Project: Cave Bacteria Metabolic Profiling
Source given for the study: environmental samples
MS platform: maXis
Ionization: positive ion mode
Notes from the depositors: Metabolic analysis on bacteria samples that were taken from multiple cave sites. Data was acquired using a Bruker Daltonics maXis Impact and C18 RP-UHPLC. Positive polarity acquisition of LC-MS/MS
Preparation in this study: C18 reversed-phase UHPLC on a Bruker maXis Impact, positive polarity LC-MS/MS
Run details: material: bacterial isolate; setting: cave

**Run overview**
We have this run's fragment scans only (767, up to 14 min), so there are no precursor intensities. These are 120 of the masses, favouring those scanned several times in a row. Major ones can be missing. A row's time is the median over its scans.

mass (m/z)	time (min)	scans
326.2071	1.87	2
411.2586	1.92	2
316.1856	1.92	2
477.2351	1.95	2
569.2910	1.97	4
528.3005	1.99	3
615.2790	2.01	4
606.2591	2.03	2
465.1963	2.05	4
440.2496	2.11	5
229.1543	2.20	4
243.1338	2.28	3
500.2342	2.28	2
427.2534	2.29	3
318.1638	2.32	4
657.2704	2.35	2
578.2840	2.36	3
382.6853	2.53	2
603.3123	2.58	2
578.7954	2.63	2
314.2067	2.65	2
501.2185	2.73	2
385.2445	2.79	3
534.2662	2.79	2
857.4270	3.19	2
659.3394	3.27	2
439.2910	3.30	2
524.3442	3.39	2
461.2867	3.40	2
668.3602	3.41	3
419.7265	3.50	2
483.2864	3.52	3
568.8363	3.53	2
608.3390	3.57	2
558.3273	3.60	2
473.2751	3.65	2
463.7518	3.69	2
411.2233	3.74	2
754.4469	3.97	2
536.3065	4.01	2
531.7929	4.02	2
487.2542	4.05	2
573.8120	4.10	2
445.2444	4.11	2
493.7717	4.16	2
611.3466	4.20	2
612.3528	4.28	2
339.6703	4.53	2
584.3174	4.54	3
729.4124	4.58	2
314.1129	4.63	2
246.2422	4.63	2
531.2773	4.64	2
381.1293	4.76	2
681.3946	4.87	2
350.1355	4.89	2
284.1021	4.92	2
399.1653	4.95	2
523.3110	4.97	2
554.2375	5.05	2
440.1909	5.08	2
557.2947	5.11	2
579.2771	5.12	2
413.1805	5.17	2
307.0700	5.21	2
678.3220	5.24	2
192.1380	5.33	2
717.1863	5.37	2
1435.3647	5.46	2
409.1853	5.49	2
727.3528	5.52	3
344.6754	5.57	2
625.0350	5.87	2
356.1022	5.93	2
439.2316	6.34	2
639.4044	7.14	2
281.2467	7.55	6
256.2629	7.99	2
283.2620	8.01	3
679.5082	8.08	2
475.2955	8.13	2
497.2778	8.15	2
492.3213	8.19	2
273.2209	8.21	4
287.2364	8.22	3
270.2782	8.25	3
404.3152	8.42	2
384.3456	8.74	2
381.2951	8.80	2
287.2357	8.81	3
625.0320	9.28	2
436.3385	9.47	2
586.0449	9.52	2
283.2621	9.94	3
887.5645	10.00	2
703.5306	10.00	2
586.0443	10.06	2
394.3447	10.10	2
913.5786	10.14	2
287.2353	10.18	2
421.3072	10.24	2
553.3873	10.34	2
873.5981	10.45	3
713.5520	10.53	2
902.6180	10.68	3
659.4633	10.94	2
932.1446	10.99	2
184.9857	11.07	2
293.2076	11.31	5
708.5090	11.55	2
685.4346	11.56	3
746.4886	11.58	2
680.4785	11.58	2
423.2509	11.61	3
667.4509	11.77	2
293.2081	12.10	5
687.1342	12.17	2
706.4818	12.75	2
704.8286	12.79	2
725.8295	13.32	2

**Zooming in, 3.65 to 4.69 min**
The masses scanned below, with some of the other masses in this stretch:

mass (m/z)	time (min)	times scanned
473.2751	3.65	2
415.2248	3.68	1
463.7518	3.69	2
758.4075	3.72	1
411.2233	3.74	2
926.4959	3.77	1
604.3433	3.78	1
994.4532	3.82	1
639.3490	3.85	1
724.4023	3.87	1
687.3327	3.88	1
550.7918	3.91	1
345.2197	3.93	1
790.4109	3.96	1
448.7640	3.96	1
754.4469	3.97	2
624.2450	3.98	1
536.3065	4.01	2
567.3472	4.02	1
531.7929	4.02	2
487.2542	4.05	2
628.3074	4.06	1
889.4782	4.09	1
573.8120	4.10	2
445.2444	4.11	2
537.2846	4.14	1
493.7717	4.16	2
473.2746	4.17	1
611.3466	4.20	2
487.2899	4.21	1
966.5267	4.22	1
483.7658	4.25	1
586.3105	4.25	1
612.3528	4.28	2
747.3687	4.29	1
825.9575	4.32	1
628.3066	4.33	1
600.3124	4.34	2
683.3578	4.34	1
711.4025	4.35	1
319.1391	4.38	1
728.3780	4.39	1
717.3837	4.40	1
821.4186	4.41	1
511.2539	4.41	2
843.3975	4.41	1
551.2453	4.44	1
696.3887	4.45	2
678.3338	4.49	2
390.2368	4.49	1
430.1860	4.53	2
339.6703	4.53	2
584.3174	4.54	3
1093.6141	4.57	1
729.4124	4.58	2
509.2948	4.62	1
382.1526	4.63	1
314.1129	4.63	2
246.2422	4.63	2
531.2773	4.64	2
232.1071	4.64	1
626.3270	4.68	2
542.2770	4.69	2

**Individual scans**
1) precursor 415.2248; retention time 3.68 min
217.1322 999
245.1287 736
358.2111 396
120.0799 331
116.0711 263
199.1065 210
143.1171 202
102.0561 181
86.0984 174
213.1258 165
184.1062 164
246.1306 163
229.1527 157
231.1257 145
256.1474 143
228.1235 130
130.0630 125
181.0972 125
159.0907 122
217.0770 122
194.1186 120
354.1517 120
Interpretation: Tentative formulas, best first: C23H31N2O5+ 0.12. Small ions: 116.0711 C5H10NO2+, 102.0561 C4H8NO2+, 86.0984 C5H12N+. Commonly read as 86.0984 (leucine or isoleucine immonium), though other structures fit.

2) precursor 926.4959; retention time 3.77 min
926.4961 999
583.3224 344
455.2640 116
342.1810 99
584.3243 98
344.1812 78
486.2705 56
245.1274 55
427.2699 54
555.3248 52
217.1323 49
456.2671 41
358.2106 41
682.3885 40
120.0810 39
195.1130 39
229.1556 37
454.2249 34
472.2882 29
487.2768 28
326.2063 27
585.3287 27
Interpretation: Ion C45H68N9O12+, likely [M+H]+ of C45H67N9O12; structure open. A better scan would help confirm this. Confidence 0.74.
Peaks: 120.0810 C8H10N+ | 195.1130 C10H15N2O2+ | 229.1556 C11H21N2O3+ | 926.4961 C45H68N9O12+ precursor

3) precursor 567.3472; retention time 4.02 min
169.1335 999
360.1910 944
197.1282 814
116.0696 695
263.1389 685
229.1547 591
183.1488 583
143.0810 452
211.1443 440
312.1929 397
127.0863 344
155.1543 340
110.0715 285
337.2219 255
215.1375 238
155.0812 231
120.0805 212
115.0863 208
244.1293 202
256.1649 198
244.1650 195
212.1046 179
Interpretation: Small ions: 155.1543 C9H19N2+, 116.0696 C5H10NO2+, 115.0863 C5H11N2O+.

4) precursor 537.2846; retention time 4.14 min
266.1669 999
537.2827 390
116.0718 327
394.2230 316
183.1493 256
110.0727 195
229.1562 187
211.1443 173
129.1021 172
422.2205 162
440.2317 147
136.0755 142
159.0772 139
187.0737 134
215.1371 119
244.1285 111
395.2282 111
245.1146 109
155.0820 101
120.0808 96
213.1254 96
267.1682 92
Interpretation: Small ions: 116.0718 C5H10NO2+.

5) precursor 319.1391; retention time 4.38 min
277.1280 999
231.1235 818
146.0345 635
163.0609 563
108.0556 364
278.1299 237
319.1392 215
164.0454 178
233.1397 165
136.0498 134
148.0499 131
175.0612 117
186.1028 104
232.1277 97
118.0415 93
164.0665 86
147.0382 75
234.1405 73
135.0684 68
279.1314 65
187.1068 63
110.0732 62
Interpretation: Ion C15H19N4O4+, likely [M+H]+ of C15H18N4O4; structure open. Confidence 0.82.
Peaks: 108.0556 C5H6N3+ | 136.0498 C6H6N3O+ | 146.0345 C7H4N3O+ | 148.0499 C7H6N3O+ | 163.0609 C7H7N4O+ | 164.0454 C7H6N3O2+ | 175.0612 C8H7N4O+ | 186.1028 C11H12N3+ | 187.1068 C8H15N2O3+ | 231.1235 C12H15N4O+ | 233.1397 C12H17N4O+ | 277.1280 C13H17N4O3+ | 319.1392 C15H19N4O4+ precursor

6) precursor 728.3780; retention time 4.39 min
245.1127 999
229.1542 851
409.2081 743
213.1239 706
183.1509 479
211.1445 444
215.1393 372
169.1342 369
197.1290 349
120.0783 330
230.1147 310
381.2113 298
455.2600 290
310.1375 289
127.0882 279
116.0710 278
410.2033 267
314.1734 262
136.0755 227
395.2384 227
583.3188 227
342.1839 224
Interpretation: Small ions: 127.0882 C6H11N2O+, 116.0710 C5H10NO2+.

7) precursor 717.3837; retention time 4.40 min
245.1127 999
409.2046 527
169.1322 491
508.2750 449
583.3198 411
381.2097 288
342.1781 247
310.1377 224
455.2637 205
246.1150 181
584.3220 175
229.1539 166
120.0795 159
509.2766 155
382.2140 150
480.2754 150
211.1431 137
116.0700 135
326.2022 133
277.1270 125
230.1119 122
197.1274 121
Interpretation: Small ions: 116.0700 C5H10NO2+.

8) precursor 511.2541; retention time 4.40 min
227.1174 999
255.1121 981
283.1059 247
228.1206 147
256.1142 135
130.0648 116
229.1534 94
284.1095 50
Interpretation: Ion C27H35N4O6+, likely [M+H]+ of C27H34N4O6; structure open. Confidence 0.96.
Peaks: 130.0648 C9H8N+ | 227.1174 C14H15N2O+ | 229.1534 C11H21N2O3+ | 255.1121 C15H15N2O2+

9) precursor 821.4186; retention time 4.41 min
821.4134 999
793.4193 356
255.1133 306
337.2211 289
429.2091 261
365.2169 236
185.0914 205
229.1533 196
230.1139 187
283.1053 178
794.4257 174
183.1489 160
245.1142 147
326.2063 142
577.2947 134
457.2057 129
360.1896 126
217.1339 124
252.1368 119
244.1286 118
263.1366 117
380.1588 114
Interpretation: Ion C41H57N8O10+, likely [M+H]+ of C41H56N8O10; structure open. Confidence 0.75.
Peaks: 183.1489 C10H19N2O+ | 217.1339 C13H17N2O+ | 821.4134 C41H57N8O10+ precursor

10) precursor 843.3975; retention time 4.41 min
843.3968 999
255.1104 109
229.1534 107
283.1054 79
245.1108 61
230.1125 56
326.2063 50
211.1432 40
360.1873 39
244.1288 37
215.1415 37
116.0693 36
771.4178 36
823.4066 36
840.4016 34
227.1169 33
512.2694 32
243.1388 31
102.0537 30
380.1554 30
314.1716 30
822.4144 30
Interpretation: Appears at about the same time as scan 9, and together they fit one molecule, C41H56N8O10, as [M+H]+ there and [M+Na]+ here. So this ion is probably C41H56N8NaO10+.

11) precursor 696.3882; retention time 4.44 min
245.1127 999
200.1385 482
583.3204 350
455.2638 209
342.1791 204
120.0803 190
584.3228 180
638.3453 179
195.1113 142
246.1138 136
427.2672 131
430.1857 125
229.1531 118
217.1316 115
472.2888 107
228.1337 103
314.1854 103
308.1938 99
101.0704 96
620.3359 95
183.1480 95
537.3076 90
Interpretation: Small ions: 101.0704 C4H9N2O+.

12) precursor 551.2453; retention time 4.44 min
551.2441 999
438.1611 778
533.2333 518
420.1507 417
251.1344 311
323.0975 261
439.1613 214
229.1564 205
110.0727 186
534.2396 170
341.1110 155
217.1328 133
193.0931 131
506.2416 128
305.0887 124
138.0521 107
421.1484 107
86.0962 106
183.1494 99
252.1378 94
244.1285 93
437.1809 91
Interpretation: Ion C27H36N4NaO7+, likely [M+Na]+ of C27H36N4O7; structure open. A better scan would help confirm this. Confidence 0.78.
Peaks: 86.0962 C5H12N+ | 183.1494 C10H19N2O+ | 420.1507 C21H23N3NaO5+ | 533.2333 C27H34N4NaO6+ | 551.2441 C27H36N4NaO7+ precursor

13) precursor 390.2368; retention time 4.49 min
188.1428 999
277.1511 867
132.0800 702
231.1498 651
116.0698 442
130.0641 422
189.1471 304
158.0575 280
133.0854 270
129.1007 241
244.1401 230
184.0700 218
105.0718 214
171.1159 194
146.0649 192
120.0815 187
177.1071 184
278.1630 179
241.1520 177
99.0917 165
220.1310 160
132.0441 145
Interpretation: Best ion formula, uncertain: C21H32N3O4+. A better scan would help confirm this. Confidence 0.76.
Peaks: 99.0917 C5H11N2+ | 105.0718 C8H9+ | 116.0698 C5H10NO2+ | 120.0815 C8H10N+ | 129.1007 C6H13N2O+ | 130.0641 C9H8N+ | 132.0441 C8H6NO+ | 132.0800 C9H10N+ | 171.1159 C13H15+ | 184.0700 C7H10N3O3+ | 188.1428 C13H18N+ | 231.1498 C14H19N2O+ | 241.1520 C12H21N2O3+

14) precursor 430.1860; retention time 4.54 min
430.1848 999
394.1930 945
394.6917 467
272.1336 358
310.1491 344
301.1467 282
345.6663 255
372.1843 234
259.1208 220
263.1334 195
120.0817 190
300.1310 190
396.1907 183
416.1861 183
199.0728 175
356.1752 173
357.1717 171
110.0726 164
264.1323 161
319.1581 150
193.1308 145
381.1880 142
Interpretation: Mass differences fit C5H7NO3 to 301.1467.

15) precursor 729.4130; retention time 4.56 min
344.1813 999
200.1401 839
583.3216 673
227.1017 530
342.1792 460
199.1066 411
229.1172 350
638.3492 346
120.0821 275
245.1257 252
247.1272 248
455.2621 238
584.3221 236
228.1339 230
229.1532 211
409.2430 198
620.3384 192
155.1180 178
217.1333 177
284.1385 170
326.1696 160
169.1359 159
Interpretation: Mass differences fit C3H9NO2 to 638.3492.

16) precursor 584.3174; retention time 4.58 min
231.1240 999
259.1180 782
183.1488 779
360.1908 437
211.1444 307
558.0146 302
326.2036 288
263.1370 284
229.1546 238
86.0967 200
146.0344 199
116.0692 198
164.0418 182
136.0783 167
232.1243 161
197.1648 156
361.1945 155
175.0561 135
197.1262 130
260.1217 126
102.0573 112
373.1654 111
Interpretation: Small ions: 116.0692 C5H10NO2+, 86.0967 C5H12N+. Commonly read as 86.0967 (leucine or isoleucine immonium), though other structures fit.

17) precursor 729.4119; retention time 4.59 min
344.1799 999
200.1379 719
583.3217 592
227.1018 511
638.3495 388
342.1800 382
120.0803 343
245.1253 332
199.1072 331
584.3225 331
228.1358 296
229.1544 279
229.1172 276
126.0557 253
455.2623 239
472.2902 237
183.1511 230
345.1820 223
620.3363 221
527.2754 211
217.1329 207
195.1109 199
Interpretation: Mass differences fit C3H9NO2 to 638.3495.

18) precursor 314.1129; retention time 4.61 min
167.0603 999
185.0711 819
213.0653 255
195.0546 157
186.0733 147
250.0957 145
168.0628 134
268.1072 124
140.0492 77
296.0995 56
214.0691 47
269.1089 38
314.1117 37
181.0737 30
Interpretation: [M+H]+ of C16H15N3O4; best candidate, uncertain: CC(O)C(NC(=O)c1cc2c(cn1)[nH]c1ccccc12)C(=O)O. Confidence 0.61.
Possible structures for C16H15N3O4 [M+H]+ (probability): 0.61 CC(O)C(NC(=O)c1cc2c(cn1)[nH]c1ccccc12)C(=O)O | 0.04 CC(O)C(NC(=O)c1nccc2c1[nH]c1ccccc12)C(=O)O (in silico) | 0.35 not listed
Peaks: 140.0492 C10H6N+ | 167.0603 C11H7N2+ | 185.0711 C11H9N2O+ | 195.0546 C12H7N2O+ | 213.0653 C12H9N2O2+ | 250.0957 C15H12N3O+ | 268.1072 C15H14N3O2+

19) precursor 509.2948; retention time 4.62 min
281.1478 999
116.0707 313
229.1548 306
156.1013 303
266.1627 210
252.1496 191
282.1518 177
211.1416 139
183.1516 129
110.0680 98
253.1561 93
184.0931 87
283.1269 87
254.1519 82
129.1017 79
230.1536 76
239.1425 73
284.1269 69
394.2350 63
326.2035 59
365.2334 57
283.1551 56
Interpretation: Ion C25H41N4O7+, likely [M+H]+ of C25H40N4O7; structure open. A better scan would help confirm this. Confidence 0.85.
Peaks: 116.0707 C5H10NO2+ | 129.1017 C6H13N2O+ | 156.1013 C8H14NO2+ | 184.0931 C4H14N3O5+ | 211.1416 C6H19N4O4+ | 229.1548 C11H21N2O3+ | 230.1536 C15H20NO+ | 239.1425 C17H19O+ | 252.1496 C16H18N3+ | 284.1269 C12H18N3O5+ | 394.2350 C20H32N3O5+

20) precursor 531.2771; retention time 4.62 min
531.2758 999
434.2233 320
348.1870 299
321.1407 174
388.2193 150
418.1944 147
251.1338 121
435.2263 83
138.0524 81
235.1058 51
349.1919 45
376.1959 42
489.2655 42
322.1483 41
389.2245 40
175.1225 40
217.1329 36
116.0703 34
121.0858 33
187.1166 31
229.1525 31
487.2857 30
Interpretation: Comes out with scan 19, and together they fit one molecule, C25H40N4O7, as [M+H]+ there and [M+Na]+ here. So this ion is probably C25H40N4NaO7+.
Peaks: 116.0703 C5H10NO2+ | 121.0858 C5H13O3+ | 187.1166 C5H16N4NaO2+ | 434.2233 C20H33N3NaO6+ | 487.2857 C24H40N4NaO5+ | 489.2655 C23H38N4NaO6+ | 531.2758 C25H40N4NaO7+ precursor

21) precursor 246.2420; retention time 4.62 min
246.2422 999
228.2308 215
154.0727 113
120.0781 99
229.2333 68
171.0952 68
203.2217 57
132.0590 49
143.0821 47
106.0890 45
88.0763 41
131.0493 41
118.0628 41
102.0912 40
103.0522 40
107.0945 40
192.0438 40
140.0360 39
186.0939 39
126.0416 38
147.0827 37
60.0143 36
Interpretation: Best ion formula, uncertain: C14H32NO2+.

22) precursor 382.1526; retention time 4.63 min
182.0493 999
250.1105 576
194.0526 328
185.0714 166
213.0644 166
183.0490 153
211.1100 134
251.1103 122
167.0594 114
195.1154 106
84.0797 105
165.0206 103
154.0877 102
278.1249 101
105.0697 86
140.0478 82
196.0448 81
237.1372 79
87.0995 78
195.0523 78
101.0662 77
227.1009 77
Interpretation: [M+H]+ of C16H23N5O4S, probably CSc1nc(NCC=C(C)C)c2ncn(C3OC(CO)C(O)C3O)c2n1. Confidence 0.71.
Possible structures for C16H23N5O4S [M+H]+ (probability): 0.71 CSc1nc(NCC=C(C)C)c2ncn(C3OC(CO)C(O)C3O)c2n1 | 0.29 not listed
Peaks: 84.0797 C5H10N+ (piece *NCC=C(C)C) | 105.0697 C8H9+ | 154.0877 C8H12NO2+ | 165.0206 C5H9O4S+ | 183.0490 C9H11O2S+ | 195.0523 C7H7N4O3+ | 227.1009 C10H15N2O4+ | 278.1249 C12H16N5O3+

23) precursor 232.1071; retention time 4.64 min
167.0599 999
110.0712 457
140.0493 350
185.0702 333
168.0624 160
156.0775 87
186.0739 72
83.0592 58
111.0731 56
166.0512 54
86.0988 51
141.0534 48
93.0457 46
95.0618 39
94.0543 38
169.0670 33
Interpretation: Tentative formulas, best first: C12H14N3O2+ 0.71. Top candidate: [M+H]+ of C12H13N3O2. Assuming C12H14N3O2+: assigned product ions: 185.0702 C11H9N2O+, 167.0599 C11H7N2+, 156.0775 C6H10N3O2+, 140.0493 C10H6N+, 110.0712 C5H8N3+, 93.0457 C5H5N2+, 83.0592 C4H7N2+.

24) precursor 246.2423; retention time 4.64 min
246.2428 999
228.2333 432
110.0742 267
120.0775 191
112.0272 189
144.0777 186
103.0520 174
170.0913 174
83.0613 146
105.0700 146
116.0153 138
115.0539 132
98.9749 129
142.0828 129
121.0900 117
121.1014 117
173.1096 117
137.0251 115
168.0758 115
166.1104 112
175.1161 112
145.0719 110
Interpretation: Best ion formula, uncertain: C14H32NO2+. A better scan would help confirm this. Some main peaks are unassigned, so the spectrum may be mixed.

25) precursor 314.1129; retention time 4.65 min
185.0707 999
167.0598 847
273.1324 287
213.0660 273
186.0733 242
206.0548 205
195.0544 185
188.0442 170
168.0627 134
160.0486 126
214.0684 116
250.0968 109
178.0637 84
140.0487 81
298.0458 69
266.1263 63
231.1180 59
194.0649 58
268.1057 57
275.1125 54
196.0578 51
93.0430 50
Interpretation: [M+H]+ of C16H15N3O4; best candidate, uncertain: CC(O)C(NC(=O)c1cc2c(cn1)[nH]c1ccccc12)C(=O)O. Confidence 0.61.
Possible structures for C16H15N3O4 [M+H]+ (probability): 0.61 CC(O)C(NC(=O)c1cc2c(cn1)[nH]c1ccccc12)C(=O)O | 0.39 not listed
Peaks: 93.0430 C5H5N2+ | 140.0487 C10H6N+ | 167.0598 C11H7N2+ | 178.0637 C13H8N+ | 185.0707 C11H9N2O+ | 188.0442 C9H6N3O2+ | 195.0544 C12H7N2O+ | 206.0548 C9H8N3O3+ | 213.0660 C12H9N2O2+ | 250.0968 C15H12N3O+ | 268.1057 C15H14N3O2+

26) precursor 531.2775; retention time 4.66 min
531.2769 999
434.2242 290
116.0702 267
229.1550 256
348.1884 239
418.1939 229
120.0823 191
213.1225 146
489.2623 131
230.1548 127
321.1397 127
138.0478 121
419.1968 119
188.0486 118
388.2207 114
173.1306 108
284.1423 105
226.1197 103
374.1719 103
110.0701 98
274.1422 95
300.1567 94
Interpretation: Appears at about the same time as scan 19, and the two masses fit one molecule, C25H40N4O7, as [M+H]+ there and [M+Na]+ here. The ion is then C25H40N4NaO7+.
Peaks: 116.0702 C5H10NO2+ | 120.0823 C8H10N+ | 230.1548 C15H20NO+ | 489.2623 C24H38N2NaO7+ | 531.2769 C25H40N4NaO7+ precursor

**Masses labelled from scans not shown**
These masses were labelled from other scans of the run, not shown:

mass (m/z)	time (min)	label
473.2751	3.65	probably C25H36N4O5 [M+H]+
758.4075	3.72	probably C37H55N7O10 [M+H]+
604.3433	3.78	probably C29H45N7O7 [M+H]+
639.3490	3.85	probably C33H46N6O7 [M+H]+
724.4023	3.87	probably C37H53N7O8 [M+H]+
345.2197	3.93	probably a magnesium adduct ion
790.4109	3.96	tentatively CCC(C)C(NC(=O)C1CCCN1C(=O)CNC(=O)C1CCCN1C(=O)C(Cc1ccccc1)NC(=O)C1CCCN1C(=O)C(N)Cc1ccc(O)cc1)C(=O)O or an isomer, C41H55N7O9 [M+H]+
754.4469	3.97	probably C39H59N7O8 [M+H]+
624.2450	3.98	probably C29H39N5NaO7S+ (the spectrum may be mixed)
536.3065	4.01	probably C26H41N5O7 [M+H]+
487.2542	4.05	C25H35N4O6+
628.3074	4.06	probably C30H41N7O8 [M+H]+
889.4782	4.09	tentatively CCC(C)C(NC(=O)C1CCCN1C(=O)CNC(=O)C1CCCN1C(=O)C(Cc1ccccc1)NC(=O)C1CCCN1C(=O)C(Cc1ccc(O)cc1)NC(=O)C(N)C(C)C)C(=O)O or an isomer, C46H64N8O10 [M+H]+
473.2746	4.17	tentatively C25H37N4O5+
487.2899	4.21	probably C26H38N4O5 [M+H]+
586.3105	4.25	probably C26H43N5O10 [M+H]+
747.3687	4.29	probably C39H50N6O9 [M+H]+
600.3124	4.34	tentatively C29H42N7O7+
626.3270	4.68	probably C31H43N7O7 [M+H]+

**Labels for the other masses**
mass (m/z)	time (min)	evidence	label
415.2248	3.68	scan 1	unlabelled
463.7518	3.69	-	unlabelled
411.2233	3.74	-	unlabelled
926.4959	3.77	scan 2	probably C45H67N9O12 [M+H]+
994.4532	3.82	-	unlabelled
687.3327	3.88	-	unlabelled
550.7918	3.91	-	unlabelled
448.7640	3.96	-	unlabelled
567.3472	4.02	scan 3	unlabelled
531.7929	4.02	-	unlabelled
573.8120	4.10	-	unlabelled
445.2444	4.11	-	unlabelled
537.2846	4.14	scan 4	unlabelled
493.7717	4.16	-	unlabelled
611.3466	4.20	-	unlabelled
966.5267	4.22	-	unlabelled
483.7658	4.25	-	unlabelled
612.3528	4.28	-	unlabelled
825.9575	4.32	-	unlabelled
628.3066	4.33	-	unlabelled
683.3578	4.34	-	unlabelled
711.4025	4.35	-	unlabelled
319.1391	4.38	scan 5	probably C15H18N4O4 [M+H]+
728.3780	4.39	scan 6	unlabelled
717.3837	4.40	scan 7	unlabelled
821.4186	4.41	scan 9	probably C41H56N8O10 [M+H]+
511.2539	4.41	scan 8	probably C27H34N4O6 [M+H]+
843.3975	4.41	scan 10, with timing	probably [M+Na]+ of the molecule that gives 821.4186 (C41H56N8O10)
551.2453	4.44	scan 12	probably C27H36N4O7 [M+Na]+
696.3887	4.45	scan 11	unlabelled
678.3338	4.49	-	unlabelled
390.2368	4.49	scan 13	tentatively C21H32N3O4+
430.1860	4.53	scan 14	unlabelled
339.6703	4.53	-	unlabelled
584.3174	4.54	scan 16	unlabelled
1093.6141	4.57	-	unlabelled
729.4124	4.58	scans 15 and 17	unlabelled
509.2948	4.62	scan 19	probably C25H40N4O7 [M+H]+
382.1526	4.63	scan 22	likely CSc1nc(NCC=C(C)C)c2ncn(C3OC(CO)C(O)C3O)c2n1, C16H23N5O4S [M+H]+
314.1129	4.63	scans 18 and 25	tentatively CC(O)C(NC(=O)c1cc2c(cn1)[nH]c1ccccc12)C(=O)O, C16H15N3O4 [M+H]+
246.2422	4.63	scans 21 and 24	tentatively C14H32NO2+
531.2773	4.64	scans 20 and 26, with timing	probably [M+Na]+ of the molecule that gives 509.2948 (C25H40N4O7)
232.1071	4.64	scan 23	unlabelled
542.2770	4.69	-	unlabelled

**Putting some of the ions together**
- At 4.41 min, 2 masses probably come from one molecule, C41H56N8O10: 821.4186 [M+H]+ and 843.3975 [M+Na]+.
- At 4.62 min, 2 masses probably come from one molecule, C25H40N4O7: 509.2948 [M+H]+ and 531.2773 [M+Na]+.